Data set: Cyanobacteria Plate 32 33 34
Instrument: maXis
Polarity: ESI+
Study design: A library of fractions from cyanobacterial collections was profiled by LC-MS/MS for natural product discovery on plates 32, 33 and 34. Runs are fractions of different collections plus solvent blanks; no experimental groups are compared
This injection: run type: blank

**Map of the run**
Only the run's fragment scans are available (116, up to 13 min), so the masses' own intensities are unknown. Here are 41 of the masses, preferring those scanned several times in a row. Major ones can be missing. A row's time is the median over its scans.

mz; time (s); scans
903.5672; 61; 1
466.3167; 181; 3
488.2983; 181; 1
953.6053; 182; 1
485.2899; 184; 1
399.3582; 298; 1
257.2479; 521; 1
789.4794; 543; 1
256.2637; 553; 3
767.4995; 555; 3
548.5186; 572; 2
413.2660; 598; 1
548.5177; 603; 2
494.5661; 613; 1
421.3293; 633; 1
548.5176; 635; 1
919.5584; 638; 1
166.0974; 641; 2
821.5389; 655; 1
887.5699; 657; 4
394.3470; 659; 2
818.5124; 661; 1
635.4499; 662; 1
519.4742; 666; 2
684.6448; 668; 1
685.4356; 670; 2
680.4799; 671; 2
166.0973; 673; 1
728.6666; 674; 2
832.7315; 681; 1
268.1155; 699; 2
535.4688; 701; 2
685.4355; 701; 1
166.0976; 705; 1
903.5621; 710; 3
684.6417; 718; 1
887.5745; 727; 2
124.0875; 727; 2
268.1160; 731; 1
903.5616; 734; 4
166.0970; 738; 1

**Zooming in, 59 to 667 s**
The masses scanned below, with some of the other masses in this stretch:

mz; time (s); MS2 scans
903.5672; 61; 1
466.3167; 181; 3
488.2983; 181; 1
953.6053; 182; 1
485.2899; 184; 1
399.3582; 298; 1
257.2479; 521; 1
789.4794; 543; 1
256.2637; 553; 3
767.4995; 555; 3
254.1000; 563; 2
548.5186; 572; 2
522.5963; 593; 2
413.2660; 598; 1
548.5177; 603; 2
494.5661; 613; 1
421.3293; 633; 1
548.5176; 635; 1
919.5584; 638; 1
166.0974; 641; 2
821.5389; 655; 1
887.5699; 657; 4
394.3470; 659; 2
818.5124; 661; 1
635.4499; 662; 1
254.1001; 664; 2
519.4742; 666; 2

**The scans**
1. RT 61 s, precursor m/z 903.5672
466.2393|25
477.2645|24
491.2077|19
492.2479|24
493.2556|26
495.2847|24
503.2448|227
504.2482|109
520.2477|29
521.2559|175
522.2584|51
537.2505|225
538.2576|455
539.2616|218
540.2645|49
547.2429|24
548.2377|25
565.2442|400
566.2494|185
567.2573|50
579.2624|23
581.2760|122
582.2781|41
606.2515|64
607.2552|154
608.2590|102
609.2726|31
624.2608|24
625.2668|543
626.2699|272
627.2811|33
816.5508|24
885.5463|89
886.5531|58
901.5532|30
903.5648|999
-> Tentatively C=Cc1c(C)c2cc3nc(c4c5nc(cc6[nH]c(cc1[nH]2)c(C)c6CC)C(C)=C5C(=O)OC4(O)C(=O)OC)C(CCC(=O)OCC=C(C)CCCC(C)CCCC(C)CCCC(C)C)C3C or a related isomer (C55H74N4O7, [M+H]+). A better scan would help confirm this. Confidence 0.57.
Annotated peaks:
- 466.2393: C31H32NO3+
- 492.2479: C28H34N3O5+
- 495.2847: C29H39N2O5+
- 520.2477: C34H34NO4+
- 537.2505: C32H33N4O4+
- 547.2429: C31H35N2O7+
- 548.2377: C30H34N3O7+
- 565.2442: C33H33N4O5+
- 567.2573: C33H35N4O5+
- 579.2624: C34H35N4O5+
- 581.2760: C34H37N4O5+
- 606.2515: C37H36NO7+
- 607.2552: C35H35N4O6+
- 608.2590: C35H36N4O6+•
- 609.2726: C35H37N4O6+
- 625.2668: C35H37N4O7+
- 626.2699: C35H38N4O7+•
- 627.2811: C35H39N4O7+
- 885.5463: C55H73N4O6+ (loss of H2O)
- 903.5648: C55H75N4O7+ precursor

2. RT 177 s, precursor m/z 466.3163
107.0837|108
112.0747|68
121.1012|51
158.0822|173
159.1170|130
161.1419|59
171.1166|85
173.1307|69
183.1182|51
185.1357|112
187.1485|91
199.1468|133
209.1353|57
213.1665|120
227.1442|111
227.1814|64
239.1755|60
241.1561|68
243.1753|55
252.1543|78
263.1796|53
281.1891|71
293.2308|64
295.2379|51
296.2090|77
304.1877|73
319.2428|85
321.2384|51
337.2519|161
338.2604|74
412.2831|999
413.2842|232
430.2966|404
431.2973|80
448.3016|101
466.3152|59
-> Formula C26H43NO6, ion [M+H]+. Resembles glycocholic acid (CC(CCC(=O)NCC(=O)O)C1CCC2C3C(O)CC4CC(O)CCC4(C)C3CC(O)C12C) but not peak for peak; possibly an isomer. Class: Lipids and lipid-like molecules > Steroids and steroid derivatives.
Annotated peaks:
- 158.0822: C7H12NO3+
- 159.1170: C12H15+
- 171.1166: C13H15+
- 187.1485: C14H19+
- 199.1468: C15H19+
- 227.1442: C16H19O+
- 243.1753: C17H23O+
- 293.2308: C15H33O5+
- 319.2428: C24H31+
- 337.2519: C24H33O+
- 412.2831: C26H38NO3+ (loss of 3 H2O)
- 430.2966: C26H40NO4+ (loss of 2 H2O)
- 466.3152: C26H44NO6+ precursor

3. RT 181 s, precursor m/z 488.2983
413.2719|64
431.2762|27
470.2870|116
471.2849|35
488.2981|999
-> Comes out with scan 2, and the two masses fit one molecule, C26H43NO6, as [M+H]+ there and [M+Na]+ here. That would make the ion C26H43NNaO6+.
Annotated peaks:
- 470.2870: C26H41NNaO5+ (loss of H2O)
- 488.2981: C26H43NNaO6+ precursor
Ranked candidates for C26H43NO6 [M+Na]+:
- CC(CCC(=O)NCC(=O)O)C1CCC2C3CC(O)C4CC(O)CCC4(C)C3CC(O)C12C 26%
- glycohyocholic acid, CC(CCC(=O)NCC(=O)O)C1CCC2C3C(O)C(O)C4CC(O)CCC4(C)C3CCC12C 8%
- CNC(=O)OC1CCC2(C)C(C1)CC(O)C1C2CC(O)C2(C)C(C(C)CCC(=O)O)CCC12 6%
- CC(CCC(=O)NCC(=O)O)C1CCC2C3(O)CCC4CC(O)CCC4(C)C3CC(O)C12C 5%
- not listed 55%

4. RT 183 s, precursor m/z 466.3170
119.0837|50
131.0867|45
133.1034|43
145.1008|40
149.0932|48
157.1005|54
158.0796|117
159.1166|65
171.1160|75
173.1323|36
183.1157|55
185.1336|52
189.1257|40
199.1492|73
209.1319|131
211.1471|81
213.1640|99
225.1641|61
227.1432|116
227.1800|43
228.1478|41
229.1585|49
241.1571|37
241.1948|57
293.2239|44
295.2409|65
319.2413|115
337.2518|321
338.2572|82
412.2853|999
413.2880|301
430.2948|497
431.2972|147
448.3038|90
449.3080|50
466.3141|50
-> glycocholic acid, C26H43NO6, [M+H]+, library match (level 2). SMILES CC(CCC(=O)NCC(=O)O)C1CCC2C3C(O)CC4CC(O)CCC4(C)C3CC(O)C12C. Compound class: Steroids and steroid derivatives.
Annotated peaks:
- 157.1005: C12H13+
- 159.1166: C12H15+
- 171.1160: C13H15+
- 173.1323: C13H17+
- 183.1157: C14H15+
- 185.1336: C14H17+
- 199.1492: C15H19+
- 209.1319: C16H17+
- 211.1471: C16H19+
- 213.1640: C16H21+
- 225.1641: C17H21+
- 227.1432: C16H19O+
- 227.1800: C17H23+
- 229.1585: C16H21O+
- 241.1571: C17H21O+
- 241.1948: C18H25+
- 319.2413: C24H31+
- 337.2518: C24H33O+
- 412.2853: C26H38NO3+ (loss of 3 H2O)
- 430.2948: C26H40NO4+ (loss of 2 H2O)
- 448.3038: C26H42NO5+ (loss of H2O)
- 466.3141: C26H44NO6+ precursor

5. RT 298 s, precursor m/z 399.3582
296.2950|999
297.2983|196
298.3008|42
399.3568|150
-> [M+H]+ of C23H46N2O3; probably pendecamaine, CCCCCCCCCCCCCCCC(=O)NCCC[N+](C)(C)CC(=O)[O-] or a near isomer. Confidence 0.80. Likely class: Carboxylic acids and derivatives.
Annotated peaks:
- 296.2950: C19H38NO+
- 399.3568: C23H47N2O3+ precursor

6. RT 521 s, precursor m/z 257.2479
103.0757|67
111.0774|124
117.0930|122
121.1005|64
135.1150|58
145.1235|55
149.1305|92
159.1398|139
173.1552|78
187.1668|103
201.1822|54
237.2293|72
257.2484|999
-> The ion is C16H33O2+.

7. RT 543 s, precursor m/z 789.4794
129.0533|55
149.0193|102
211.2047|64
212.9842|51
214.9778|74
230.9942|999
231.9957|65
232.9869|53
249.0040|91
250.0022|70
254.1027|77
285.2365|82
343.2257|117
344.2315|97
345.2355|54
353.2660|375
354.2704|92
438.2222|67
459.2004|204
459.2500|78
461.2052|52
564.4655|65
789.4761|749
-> Tentatively the lipid SQDG 30:0 (C39H74O12S, [M+Na]+). Confidence 0.51.
Annotated peaks:
- 129.0533: C4H10NaO3+
- 211.2047: C14H27O+
- 459.2004: C20H36NaO8S+
- 789.4761: C39H74NaO12S+ precursor

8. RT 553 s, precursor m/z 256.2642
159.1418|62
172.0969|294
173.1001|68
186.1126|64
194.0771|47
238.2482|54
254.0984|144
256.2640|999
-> Tentative composition C16H34NO+.

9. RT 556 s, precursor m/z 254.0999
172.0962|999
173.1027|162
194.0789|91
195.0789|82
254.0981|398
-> Ion C10H17NNaO5+, likely [M+Na]+ of C10H17NO5; structure open. Confidence 0.78. Likely class: Carboxylic acids and derivatives.
Annotated peaks:
- 172.0962: C8H14NO3+ (loss of C2H3NaO2)
- 194.0789: C8H13NNaO3+ (loss of C2H4O2)
- 254.0981: C10H17NNaO5+ precursor
Ranked candidates for C10H17NO5 [M+Na]+:
- 2-[acetyl(2-acetyloxyethyl)amino]ethyl acetate, CC(=O)OCCN(CCOC(C)=O)C(C)=O 23%
- CC(=O)OC1CN2CCC(O)C2C(O)C1O 7%
- (2-acetamido-3-acetyloxy-2-methylpropyl) acetate, CC(=O)NC(C)(COC(C)=O)COC(C)=O 5%
- CC(=O)OC1CCN2CC(O)C(O)C(O)C12 4%
- not listed 61%

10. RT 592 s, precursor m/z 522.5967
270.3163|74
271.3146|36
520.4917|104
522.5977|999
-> The ion is C36H76N+.

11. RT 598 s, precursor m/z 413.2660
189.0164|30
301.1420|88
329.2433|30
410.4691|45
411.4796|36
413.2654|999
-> Tentatively Diisooctyl phthalate, CC(C)CCCCCOC(=O)c1ccccc1C(=O)OCCCCCC(C)C or a related isomer (C24H38O4, [M+Na]+). Confidence 0.52. Likely class: Benzene and substituted derivatives.
Annotated peaks:
- 189.0164: C8H6NaO4+
- 301.1420: C16H22NaO4+
- 329.2433: C20H34NaO2+ (loss of C4H4O2)
- 413.2654: C24H38NaO4+ precursor

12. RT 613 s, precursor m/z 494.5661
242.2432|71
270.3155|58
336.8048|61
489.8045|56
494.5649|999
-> Tentative composition C34H72N+.

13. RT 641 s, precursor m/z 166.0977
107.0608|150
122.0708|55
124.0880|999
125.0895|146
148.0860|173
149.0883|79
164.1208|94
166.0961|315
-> Ion C8H12N3O+, likely [M+H]+ of C8H11N3O; structure open.

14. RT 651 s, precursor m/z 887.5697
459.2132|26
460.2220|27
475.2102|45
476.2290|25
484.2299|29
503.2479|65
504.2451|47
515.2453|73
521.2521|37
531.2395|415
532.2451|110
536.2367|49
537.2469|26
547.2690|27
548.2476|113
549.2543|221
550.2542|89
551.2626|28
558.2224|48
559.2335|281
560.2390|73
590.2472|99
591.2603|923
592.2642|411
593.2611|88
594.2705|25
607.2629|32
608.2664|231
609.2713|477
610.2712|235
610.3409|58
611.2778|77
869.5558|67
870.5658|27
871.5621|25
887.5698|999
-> Tentative composition C55H75N4O6+. A better scan would help confirm this. Confidence 0.75.
Annotated peaks:
- 531.2395: C33H31N4O3+
- 549.2543: C35H35NO5+•
- 559.2335: C34H31N4O4+
- 591.2603: C35H35N4O5+
- 593.2611: C36H37N2O6+
- 608.2664: C35H36N4O6+•
- 609.2713: C35H37N4O6+
- 610.3409: C41H44N3O2+
- 869.5558: C55H73N4O5+ (loss of H2O)
- 887.5698: C55H75N4O6+ precursor
Ranked candidates for C55H74N4O6 [M+H]+:
- Bacteriochlorophyll B, CC=C1c2cc3[nH]c4c(c3C)C(=O)C(C(=O)OC)c4c3nc(cc4[nH]c(cc(n2)C1C)c(C(C)=O)c4C)C(C)C3CCC(=O)OCC=C(C)CCCC(C)CCCC(C)CCCC(C)C 15%
- not listed 85%

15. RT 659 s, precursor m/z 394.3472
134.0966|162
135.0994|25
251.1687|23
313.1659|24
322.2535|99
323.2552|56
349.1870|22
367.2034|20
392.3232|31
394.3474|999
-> [M+H]+ of C28H43N; best candidate, uncertain: DODPA, CC(C)(C)CC(C)(C)c1ccc(Nc2ccc(C(C)(C)CC(C)(C)C)cc2)cc1. Confidence 0.55. Likely class: Benzene and substituted derivatives. A better scan would help confirm this.
Annotated peaks:
- 134.0966: C9H12N+
- 322.2535: C23H32N+ (loss of C5H12)
- 394.3474: C28H44N+ precursor
Ranked candidates for C28H43N [M+H]+:
- DODPA, CC(C)(C)CC(C)(C)c1ccc(Nc2ccc(C(C)(C)CC(C)(C)C)cc2)cc1 55%
- CCC(C)CC(C)(C)c1ccc(Nc2ccc(C(C)(C)CC(C)(C)C)cc2)cc1 13%
- CC(C)CCC(C)(C)c1ccc(Nc2ccc(C(C)(C)CC(C)(C)C)cc2)cc1 3%
- not listed 29%

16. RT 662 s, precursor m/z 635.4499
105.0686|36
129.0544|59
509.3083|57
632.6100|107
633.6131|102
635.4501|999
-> The ion is C35H64NaO8+. A better scan would help confirm this.

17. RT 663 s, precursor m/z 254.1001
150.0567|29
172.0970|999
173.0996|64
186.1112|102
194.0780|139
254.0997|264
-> Ion C10H17NNaO5+, likely [M+Na]+ of C10H17NO5; structure open. Confidence 0.91. Likely class: Carboxylic acids and derivatives.
Annotated peaks:
- 172.0970: C8H14NO3+ (loss of C2H3NaO2)
- 194.0780: C8H13NNaO3+ (loss of C2H4O2)
- 254.0997: C10H17NNaO5+ precursor
Ranked candidates for C10H17NO5 [M+Na]+:
- 2-[acetyl(2-acetyloxyethyl)amino]ethyl acetate, CC(=O)OCCN(CCOC(C)=O)C(C)=O 42%
- (2-acetamido-3-acetyloxybutyl) acetate, CC(=O)NC(COC(C)=O)C(C)OC(C)=O 4%
- CC(=O)OCC(COC(C)=O)N(C)C(C)=O (in silico) 3%
- not listed 51%

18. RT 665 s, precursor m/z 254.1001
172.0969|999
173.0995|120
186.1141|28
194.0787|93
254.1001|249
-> Ion C10H17NNaO5+, likely [M+Na]+ of C10H17NO5; structure open. Confidence 0.91. Likely class: Carboxylic acids and derivatives.
Annotated peaks:
- 172.0969: C8H14NO3+ (loss of C2H3NaO2)
- 194.0787: C8H13NNaO3+ (loss of C2H4O2)
- 254.1001: C10H17NNaO5+ precursor
Ranked candidates for C10H17NO5 [M+Na]+:
- 2-[acetyl(2-acetyloxyethyl)amino]ethyl acetate, CC(=O)OCCN(CCOC(C)=O)C(C)=O 42%
- (2-acetamido-3-acetyloxybutyl) acetate, CC(=O)NC(COC(C)=O)C(C)OC(C)=O 4%
- CC(=O)OCC(COC(C)=O)N(C)C(C)=O (in silico) 3%
- not listed 51%

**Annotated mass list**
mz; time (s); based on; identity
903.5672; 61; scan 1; tentatively C=Cc1c(C)c2cc3nc(c4c5nc(cc6[nH]c(cc1[nH]2)c(C)c6CC)C(C)=C5C(=O)OC4(O)C(=O)OC)C(CCC(=O)OCC=C(C)CCCC(C)CCCC(C)CCCC(C)C)C3C or an isomer, C55H74N4O7 [M+H]+
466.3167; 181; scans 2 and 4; putatively glycocholic acid, C26H43NO6 [M+H]+
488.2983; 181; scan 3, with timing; probably [M+Na]+ of the molecule that gives 466.3167 (putatively glycocholic acid)
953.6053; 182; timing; probably [2M+Na]+ of the molecule that gives 466.3167 (putatively glycocholic acid)
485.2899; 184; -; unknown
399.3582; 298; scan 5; likely pendecamaine or an isomer, C23H46N2O3 [M+H]+, usually a lab contaminant
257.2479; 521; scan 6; probably C16H33O2+
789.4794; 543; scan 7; tentatively SQDG 30:0, C39H74O12S [M+Na]+
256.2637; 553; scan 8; tentatively C16H34NO+
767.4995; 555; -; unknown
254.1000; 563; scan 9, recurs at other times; probably C10H17NO5 [M+Na]+ (perhaps background, or a peak's tail)
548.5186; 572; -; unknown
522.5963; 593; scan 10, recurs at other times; probably C36H76N+ (perhaps background, or a peak's tail)
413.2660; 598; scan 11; tentatively Diisooctyl phthalate or an isomer, C24H38O4 [M+Na]+, usually a lab contaminant
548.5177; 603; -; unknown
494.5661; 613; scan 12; tentatively C34H72N+
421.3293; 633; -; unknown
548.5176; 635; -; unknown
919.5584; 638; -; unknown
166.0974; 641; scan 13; probably C8H11N3O [M+H]+
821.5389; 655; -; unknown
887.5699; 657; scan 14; tentatively C55H75N4O6+
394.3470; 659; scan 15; tentatively DODPA, C28H43N [M+H]+, usually a lab contaminant
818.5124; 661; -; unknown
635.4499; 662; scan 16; probably C35H64NaO8+
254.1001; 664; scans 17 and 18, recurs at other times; probably C10H17NO5 [M+Na]+ (perhaps background, or a peak's tail)
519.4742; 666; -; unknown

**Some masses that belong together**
- At 181 s, 3 masses probably come from one molecule, putatively glycocholic acid (C26H43NO6): 466.3167 [M+H]+, 488.2983 [M+Na]+ and 953.6053 [2M+Na]+.